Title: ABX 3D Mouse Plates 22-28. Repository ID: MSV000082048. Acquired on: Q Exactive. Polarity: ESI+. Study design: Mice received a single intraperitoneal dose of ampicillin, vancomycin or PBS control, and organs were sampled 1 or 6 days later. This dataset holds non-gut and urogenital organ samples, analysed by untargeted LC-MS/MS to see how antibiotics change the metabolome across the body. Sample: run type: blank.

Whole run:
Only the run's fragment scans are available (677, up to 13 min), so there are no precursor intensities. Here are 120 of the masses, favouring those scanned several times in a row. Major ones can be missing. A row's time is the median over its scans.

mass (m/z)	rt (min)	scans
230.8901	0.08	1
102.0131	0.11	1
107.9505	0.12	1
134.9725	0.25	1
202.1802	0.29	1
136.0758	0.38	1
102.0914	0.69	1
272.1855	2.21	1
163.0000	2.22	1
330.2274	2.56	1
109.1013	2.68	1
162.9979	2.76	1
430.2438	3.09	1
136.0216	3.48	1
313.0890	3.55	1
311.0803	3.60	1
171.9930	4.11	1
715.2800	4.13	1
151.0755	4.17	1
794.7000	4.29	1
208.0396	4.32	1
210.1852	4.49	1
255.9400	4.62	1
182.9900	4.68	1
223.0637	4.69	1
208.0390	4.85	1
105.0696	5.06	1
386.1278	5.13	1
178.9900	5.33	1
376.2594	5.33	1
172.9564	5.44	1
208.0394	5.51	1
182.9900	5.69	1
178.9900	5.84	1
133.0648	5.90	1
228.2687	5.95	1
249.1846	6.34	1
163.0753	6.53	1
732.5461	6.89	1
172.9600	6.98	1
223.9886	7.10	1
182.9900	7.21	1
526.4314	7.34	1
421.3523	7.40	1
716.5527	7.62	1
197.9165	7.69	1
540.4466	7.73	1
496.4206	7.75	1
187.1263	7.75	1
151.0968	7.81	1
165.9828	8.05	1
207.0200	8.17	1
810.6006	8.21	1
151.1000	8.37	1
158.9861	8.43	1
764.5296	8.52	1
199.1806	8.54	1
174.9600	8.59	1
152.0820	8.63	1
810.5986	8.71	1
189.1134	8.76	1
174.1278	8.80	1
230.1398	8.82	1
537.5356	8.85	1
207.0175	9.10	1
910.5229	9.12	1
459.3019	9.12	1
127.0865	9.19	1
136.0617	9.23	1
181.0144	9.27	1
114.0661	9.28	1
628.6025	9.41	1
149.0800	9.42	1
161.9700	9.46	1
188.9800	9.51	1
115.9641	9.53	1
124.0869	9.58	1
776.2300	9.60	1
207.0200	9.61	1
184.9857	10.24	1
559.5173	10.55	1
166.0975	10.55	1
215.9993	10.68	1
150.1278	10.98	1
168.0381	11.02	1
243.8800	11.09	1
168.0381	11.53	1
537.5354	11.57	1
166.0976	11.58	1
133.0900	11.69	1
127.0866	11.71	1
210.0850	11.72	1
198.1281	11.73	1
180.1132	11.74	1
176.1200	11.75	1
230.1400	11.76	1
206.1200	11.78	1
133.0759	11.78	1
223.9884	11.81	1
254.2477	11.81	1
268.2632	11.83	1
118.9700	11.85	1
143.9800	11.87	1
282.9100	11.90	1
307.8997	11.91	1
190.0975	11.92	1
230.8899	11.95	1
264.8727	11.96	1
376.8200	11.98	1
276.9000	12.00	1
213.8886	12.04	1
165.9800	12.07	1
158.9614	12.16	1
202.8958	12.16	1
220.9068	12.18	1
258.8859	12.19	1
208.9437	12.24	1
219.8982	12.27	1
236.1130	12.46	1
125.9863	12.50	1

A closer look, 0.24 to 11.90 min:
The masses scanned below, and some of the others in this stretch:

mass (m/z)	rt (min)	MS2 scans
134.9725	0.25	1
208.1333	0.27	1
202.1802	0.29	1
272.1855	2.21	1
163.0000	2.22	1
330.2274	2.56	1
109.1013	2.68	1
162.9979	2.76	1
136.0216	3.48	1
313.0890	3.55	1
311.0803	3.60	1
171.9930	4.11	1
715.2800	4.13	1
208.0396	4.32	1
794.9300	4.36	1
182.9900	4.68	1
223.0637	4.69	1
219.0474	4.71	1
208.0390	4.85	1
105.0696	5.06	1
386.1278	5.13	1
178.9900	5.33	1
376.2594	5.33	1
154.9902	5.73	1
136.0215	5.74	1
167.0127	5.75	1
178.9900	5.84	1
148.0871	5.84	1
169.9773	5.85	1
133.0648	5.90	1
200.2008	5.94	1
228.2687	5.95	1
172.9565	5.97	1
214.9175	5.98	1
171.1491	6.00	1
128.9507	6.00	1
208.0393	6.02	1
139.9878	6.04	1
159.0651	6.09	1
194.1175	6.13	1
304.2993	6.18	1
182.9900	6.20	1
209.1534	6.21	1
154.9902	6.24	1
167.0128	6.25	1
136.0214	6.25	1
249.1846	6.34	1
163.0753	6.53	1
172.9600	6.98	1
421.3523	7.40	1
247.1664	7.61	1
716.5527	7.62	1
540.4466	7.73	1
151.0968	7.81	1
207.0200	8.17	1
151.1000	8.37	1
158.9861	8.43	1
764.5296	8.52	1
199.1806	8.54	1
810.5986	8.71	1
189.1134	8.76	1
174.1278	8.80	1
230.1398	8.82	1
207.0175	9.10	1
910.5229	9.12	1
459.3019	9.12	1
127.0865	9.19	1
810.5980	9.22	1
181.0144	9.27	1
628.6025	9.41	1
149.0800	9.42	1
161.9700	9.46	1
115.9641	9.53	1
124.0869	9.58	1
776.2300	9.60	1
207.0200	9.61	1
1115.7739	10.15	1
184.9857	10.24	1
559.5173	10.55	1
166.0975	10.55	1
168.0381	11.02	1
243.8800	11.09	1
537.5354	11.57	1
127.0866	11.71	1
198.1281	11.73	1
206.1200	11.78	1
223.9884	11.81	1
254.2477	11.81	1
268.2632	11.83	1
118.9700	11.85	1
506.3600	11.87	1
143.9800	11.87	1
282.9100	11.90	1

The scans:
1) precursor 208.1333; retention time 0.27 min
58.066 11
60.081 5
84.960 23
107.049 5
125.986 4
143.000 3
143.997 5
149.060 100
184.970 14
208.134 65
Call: Ion formula C12H18NO2+; adduct and structure open.
Fragment ions:
- 208.134: precursor
- 149.060: C9H9O2+ (C3H9N lost)
- 107.049: C7H7O+
- 60.081: C3H10N+
- 58.066: C3H8N+

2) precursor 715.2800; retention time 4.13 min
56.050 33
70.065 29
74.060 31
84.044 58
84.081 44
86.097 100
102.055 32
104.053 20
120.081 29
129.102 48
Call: Level 4: C25H51N2O19S+.
Fragment ions:
- 129.102: C6H13N2O+
- 120.081: C8H10N+
- 104.053: C4H10NS+
- 102.055: C4H8NO2+
- 86.097: C5H12N+
- 84.081: C5H10N+
- 84.044: C4H6NO+
- 74.060: C3H8NO+
- 70.065: C4H8N+
- 56.050: C3H6N+

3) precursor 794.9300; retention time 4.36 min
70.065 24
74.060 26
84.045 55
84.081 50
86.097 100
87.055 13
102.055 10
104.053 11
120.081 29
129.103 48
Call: No confident match or formula.

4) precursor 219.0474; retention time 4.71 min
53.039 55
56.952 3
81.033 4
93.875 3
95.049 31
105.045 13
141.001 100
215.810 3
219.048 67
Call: [M+H]+ of C12H10O2S, probably Diphenylsulfone, O=S(=O)(c1ccccc1)c1ccccc1. Class: Benzene and substituted derivatives.
Fragment ions:
- 219.048: precursor
- 141.001: C6H5O2S+ (C6H6 lost)
- 95.049: C6H7O+
- 81.033: C5H5O+
- 53.039: C4H5+
Candidates for C12H10O2S [M+H]+, with the chance of each:
- 89% Diphenylsulfone, O=S(=O)(c1ccccc1)c1ccccc1
- 11% none of these

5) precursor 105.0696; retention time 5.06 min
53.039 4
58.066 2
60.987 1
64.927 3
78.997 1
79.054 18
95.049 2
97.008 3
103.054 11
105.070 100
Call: Ion formula C8H9+; adduct and structure open.
Fragment ions:
- 105.070: precursor
- 79.054: C6H7+ (C2H2 lost)
- 53.039: C4H5+ (C4H4 lost)

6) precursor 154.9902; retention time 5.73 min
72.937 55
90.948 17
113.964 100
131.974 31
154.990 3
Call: Reads as inorganic or metal-containing ion.

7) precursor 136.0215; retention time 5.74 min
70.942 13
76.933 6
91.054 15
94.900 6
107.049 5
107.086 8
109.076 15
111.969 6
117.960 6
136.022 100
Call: Reads as inorganic or metal-containing ion. A better scan would help confirm this.

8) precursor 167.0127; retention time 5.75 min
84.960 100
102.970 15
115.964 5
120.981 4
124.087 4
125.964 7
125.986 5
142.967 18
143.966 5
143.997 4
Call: Reads as inorganic or metal-containing ion.

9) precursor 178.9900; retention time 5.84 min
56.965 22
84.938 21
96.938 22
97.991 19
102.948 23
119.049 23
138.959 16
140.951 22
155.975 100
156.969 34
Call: Reads as inorganic or metal-containing ion.

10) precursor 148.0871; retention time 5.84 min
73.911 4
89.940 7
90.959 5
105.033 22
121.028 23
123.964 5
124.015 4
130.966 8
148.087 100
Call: Ion formula probably C8H10N3+. A better scan would help confirm this.

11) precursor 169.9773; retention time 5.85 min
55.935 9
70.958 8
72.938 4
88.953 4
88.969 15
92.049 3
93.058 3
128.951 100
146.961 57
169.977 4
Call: Reads as inorganic or metal-containing ion.

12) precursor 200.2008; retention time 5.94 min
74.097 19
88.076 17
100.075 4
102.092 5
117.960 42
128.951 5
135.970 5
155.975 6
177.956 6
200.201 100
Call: Ion formula C12H26NO+; adduct and structure open. A better scan would help confirm this.

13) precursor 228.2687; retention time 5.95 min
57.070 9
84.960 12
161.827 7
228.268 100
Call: Ion formula C15H34N+; adduct and structure open.

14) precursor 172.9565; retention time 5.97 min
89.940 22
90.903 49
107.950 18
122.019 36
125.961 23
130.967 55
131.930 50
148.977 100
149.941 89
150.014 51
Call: Reads as inorganic or metal-containing ion.

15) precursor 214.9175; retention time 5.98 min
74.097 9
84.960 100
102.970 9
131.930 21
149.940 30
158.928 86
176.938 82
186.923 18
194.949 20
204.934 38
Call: Reads as inorganic or metal-containing ion.

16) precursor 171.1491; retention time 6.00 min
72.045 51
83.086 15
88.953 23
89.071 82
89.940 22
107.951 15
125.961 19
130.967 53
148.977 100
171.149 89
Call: Ion formula probably C9H19N2O+. Some main peaks are unassigned, so the spectrum may be mixed.

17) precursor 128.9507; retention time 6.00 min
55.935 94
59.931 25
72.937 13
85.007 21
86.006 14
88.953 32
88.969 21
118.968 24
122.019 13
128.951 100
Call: Reads as inorganic or metal-containing ion.

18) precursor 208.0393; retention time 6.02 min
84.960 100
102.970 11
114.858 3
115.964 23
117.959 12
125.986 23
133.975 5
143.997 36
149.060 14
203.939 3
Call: Likely calcium adduct ion: CaC7H10N3O2+.

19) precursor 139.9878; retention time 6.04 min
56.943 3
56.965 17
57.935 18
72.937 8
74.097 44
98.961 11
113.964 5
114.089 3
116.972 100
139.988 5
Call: Reads as inorganic or metal-containing ion. A better scan would help confirm this.

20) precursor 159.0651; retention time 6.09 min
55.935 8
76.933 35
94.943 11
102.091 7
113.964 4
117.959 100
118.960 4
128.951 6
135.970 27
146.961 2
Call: Reads as inorganic or metal-containing ion.

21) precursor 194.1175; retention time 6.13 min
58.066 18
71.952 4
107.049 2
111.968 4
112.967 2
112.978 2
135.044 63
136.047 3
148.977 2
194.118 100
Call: [M]+ of C11H16NO2; best candidate, uncertain: (4-carboxyphenyl)methyl-trimethylazanium, C[N+](C)(C)Cc1ccc(C(=O)O)cc1.
Fragment ions:
- 194.118: precursor
- 135.044: C8H7O2+ (C3H9N lost)
- 58.066: C3H8N+
Candidates for C11H16NO2 [M]+, with the chance of each:
- 57% (4-carboxyphenyl)methyl-trimethylazanium, C[N+](C)(C)Cc1ccc(C(=O)O)cc1
- 6% (3-carboxyphenyl)methyl-trimethylazanium, C[N+](C)(C)Cc1cccc(C(=O)O)c1
- 37% none of these

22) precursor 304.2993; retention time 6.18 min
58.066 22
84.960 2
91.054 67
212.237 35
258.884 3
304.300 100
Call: [M]+ of C21H38N; probably Benzododecinium, CCCCCCCCCCCC[N+](C)(C)Cc1ccccc1 or a near isomer.
Fragment ions:
- 304.300: precursor
- 212.237: C14H30N+ (C7H8 lost)
- 91.054: C7H7+
- 58.066: C3H8N+

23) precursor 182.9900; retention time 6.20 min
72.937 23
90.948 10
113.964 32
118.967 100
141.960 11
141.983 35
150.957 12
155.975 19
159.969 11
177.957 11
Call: Reads as inorganic or metal-containing ion.

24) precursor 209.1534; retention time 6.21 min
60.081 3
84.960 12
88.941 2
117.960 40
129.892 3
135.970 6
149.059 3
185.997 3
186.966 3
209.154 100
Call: Ion formula C13H21O2+; adduct and structure open. A better scan would help confirm this.

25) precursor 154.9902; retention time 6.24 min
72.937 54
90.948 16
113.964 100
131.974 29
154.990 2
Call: Reads as inorganic or metal-containing ion.

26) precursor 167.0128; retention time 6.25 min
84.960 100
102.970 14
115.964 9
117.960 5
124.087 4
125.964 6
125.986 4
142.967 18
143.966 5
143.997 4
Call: Reads as inorganic or metal-containing ion.

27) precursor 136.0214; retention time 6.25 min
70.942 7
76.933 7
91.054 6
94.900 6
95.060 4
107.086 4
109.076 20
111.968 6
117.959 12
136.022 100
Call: Reads as inorganic or metal-containing ion. A better scan would help confirm this.

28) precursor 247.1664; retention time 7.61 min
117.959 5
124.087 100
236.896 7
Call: Ion formula C12H19N6+; adduct and structure open.
Fragment ions:
- 124.087: C6H10N3+

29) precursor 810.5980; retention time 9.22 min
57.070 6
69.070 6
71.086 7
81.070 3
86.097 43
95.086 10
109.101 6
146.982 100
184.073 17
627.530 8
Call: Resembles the [M+Na]+ spectrum of PC 34:0 (m/z 784.5827); the precursor differs by +C2H2. Likely C44H86NO8P, observed as [M+Na]+. Probably C2H2 more (two carbons and a double bond); the site is not known. The link is tentative.
Fragment ions:
- 146.982: C2H5NaO4P+
- 109.101: C8H13+
- 95.086: C7H11+
- 86.097: C5H12N+
- 81.070: C6H9+
- 71.086: C5H11+

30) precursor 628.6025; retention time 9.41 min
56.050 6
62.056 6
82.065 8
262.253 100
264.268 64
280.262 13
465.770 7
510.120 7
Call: Cer 42:3;O2, C42H79NO3, [M+H-H2O]+; ceramide by its class-specific fragments.
Fragment ions:
- 280.262: C18H34NO+
- 264.268: C18H34N+
- 262.253: C18H32N+
- 82.065: C5H8N+
- 56.050: C3H6N+

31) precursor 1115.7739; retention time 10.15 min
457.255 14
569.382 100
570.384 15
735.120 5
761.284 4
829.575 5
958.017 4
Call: Ion formula probably C66H108NaO12+. Some main peaks are unassigned, so the spectrum may be mixed.

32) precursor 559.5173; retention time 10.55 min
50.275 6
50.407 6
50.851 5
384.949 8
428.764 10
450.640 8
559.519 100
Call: Ion formula C34H68N2NaO2+; adduct and structure open. Another ion of the same compound would help confirm this.

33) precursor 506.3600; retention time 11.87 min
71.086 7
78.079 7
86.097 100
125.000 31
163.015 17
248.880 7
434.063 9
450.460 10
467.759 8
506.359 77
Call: Ion formula C26H53NO6P+; adduct and structure open. A better scan would help confirm this.
Fragment ions:
- 506.359: precursor
- 163.015: C5H8O4P+
- 125.000: C2H6O4P+
- 86.097: C5H12N+
- 71.086: C5H11+

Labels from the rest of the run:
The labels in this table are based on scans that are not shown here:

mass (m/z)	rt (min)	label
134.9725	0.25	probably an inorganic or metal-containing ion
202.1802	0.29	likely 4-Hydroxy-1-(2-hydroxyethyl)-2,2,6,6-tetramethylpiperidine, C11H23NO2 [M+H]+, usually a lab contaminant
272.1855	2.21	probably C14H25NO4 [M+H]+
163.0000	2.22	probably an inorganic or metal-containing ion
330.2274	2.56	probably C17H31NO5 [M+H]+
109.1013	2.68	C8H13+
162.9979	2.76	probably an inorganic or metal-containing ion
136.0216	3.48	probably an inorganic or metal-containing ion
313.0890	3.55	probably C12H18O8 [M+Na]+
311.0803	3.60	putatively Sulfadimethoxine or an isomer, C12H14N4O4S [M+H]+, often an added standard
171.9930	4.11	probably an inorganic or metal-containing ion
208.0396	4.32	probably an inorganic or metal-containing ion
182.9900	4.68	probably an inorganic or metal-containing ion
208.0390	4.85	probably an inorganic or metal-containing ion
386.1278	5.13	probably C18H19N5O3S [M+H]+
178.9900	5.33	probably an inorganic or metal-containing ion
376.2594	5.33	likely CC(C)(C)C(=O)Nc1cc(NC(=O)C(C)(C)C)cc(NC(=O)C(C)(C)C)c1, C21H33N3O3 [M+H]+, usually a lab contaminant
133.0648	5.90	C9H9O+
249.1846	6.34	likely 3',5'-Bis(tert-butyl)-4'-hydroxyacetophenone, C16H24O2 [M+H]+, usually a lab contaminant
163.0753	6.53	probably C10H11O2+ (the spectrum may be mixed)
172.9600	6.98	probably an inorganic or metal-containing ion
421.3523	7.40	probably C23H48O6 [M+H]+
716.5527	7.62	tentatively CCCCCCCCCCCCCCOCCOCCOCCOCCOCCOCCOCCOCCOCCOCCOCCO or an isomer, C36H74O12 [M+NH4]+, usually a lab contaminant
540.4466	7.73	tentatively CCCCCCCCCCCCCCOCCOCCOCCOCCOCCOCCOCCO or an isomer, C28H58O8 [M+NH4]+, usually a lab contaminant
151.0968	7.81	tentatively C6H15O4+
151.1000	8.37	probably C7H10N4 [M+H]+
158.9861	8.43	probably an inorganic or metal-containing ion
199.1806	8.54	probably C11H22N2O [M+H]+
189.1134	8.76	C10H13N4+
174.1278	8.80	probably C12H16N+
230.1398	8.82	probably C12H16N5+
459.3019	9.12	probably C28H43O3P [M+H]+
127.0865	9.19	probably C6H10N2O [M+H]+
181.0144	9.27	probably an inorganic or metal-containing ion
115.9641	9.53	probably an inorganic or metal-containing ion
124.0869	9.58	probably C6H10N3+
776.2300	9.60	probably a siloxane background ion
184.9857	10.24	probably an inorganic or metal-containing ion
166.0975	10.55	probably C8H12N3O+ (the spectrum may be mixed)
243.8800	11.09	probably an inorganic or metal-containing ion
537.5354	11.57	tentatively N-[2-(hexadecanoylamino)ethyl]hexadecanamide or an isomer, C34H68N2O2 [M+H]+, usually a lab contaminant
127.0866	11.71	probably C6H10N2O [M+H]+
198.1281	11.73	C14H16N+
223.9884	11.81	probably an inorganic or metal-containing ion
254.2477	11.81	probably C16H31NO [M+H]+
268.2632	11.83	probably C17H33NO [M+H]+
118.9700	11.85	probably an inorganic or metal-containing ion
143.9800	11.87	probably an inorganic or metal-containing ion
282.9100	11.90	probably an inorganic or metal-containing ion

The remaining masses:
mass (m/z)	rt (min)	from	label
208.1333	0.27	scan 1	C12H18NO2+
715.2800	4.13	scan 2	C25H51N2O19S+
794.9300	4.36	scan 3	not assigned
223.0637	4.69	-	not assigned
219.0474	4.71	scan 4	likely Diphenylsulfone, C12H10O2S [M+H]+, usually a lab contaminant
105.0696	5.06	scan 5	C8H9+
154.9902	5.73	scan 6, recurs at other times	probably an inorganic or metal-containing ion (perhaps background, or a peak's tail)
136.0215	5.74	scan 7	probably an inorganic or metal-containing ion
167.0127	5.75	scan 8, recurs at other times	probably an inorganic or metal-containing ion (perhaps background, or a peak's tail)
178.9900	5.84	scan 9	probably an inorganic or metal-containing ion
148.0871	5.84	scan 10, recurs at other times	tentatively C8H10N3+ (perhaps background, or a peak's tail)
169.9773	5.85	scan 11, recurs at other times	probably an inorganic or metal-containing ion (perhaps background, or a peak's tail)
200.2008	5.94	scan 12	probably C12H26NO+
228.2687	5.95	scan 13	probably C15H34N+
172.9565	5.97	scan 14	probably an inorganic or metal-containing ion
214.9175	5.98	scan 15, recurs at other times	probably an inorganic or metal-containing ion (perhaps background, or a peak's tail)
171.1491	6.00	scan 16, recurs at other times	tentatively C9H19N2O+ (the spectrum may be mixed) (perhaps background, or a peak's tail)
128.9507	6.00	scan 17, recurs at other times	probably an inorganic or metal-containing ion (perhaps background, or a peak's tail)
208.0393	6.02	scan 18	probably a calcium adduct ion
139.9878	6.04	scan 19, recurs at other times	probably an inorganic or metal-containing ion (perhaps background, or a peak's tail)
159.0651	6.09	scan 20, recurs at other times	probably an inorganic or metal-containing ion (perhaps background, or a peak's tail)
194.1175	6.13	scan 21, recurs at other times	tentatively (4-carboxyphenyl)methyl-trimethylazanium, C11H16NO2 [M]+, usually a lab contaminant (perhaps background, or a peak's tail)
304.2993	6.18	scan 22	likely Benzododecinium or an isomer, C21H38N [M]+, usually a lab contaminant
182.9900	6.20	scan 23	probably an inorganic or metal-containing ion
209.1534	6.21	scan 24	probably C13H21O2+
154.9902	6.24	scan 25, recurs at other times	probably an inorganic or metal-containing ion (perhaps background, or a peak's tail)
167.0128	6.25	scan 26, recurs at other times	probably an inorganic or metal-containing ion (perhaps background, or a peak's tail)
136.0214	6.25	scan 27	probably an inorganic or metal-containing ion
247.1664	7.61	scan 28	C12H19N6+
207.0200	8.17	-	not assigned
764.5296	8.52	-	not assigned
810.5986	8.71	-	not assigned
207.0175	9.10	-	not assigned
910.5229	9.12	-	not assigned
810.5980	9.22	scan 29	probably C44H86NO8P [M+Na]+
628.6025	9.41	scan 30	Cer 42:3;O2, C42H79NO3 [M+H-H2O]+
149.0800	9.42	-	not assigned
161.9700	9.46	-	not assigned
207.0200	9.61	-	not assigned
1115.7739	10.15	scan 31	tentatively C66H108NaO12+ (the spectrum may be mixed)
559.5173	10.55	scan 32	probably C34H68N2NaO2+
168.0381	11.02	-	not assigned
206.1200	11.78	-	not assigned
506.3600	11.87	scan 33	probably C26H53NO6P+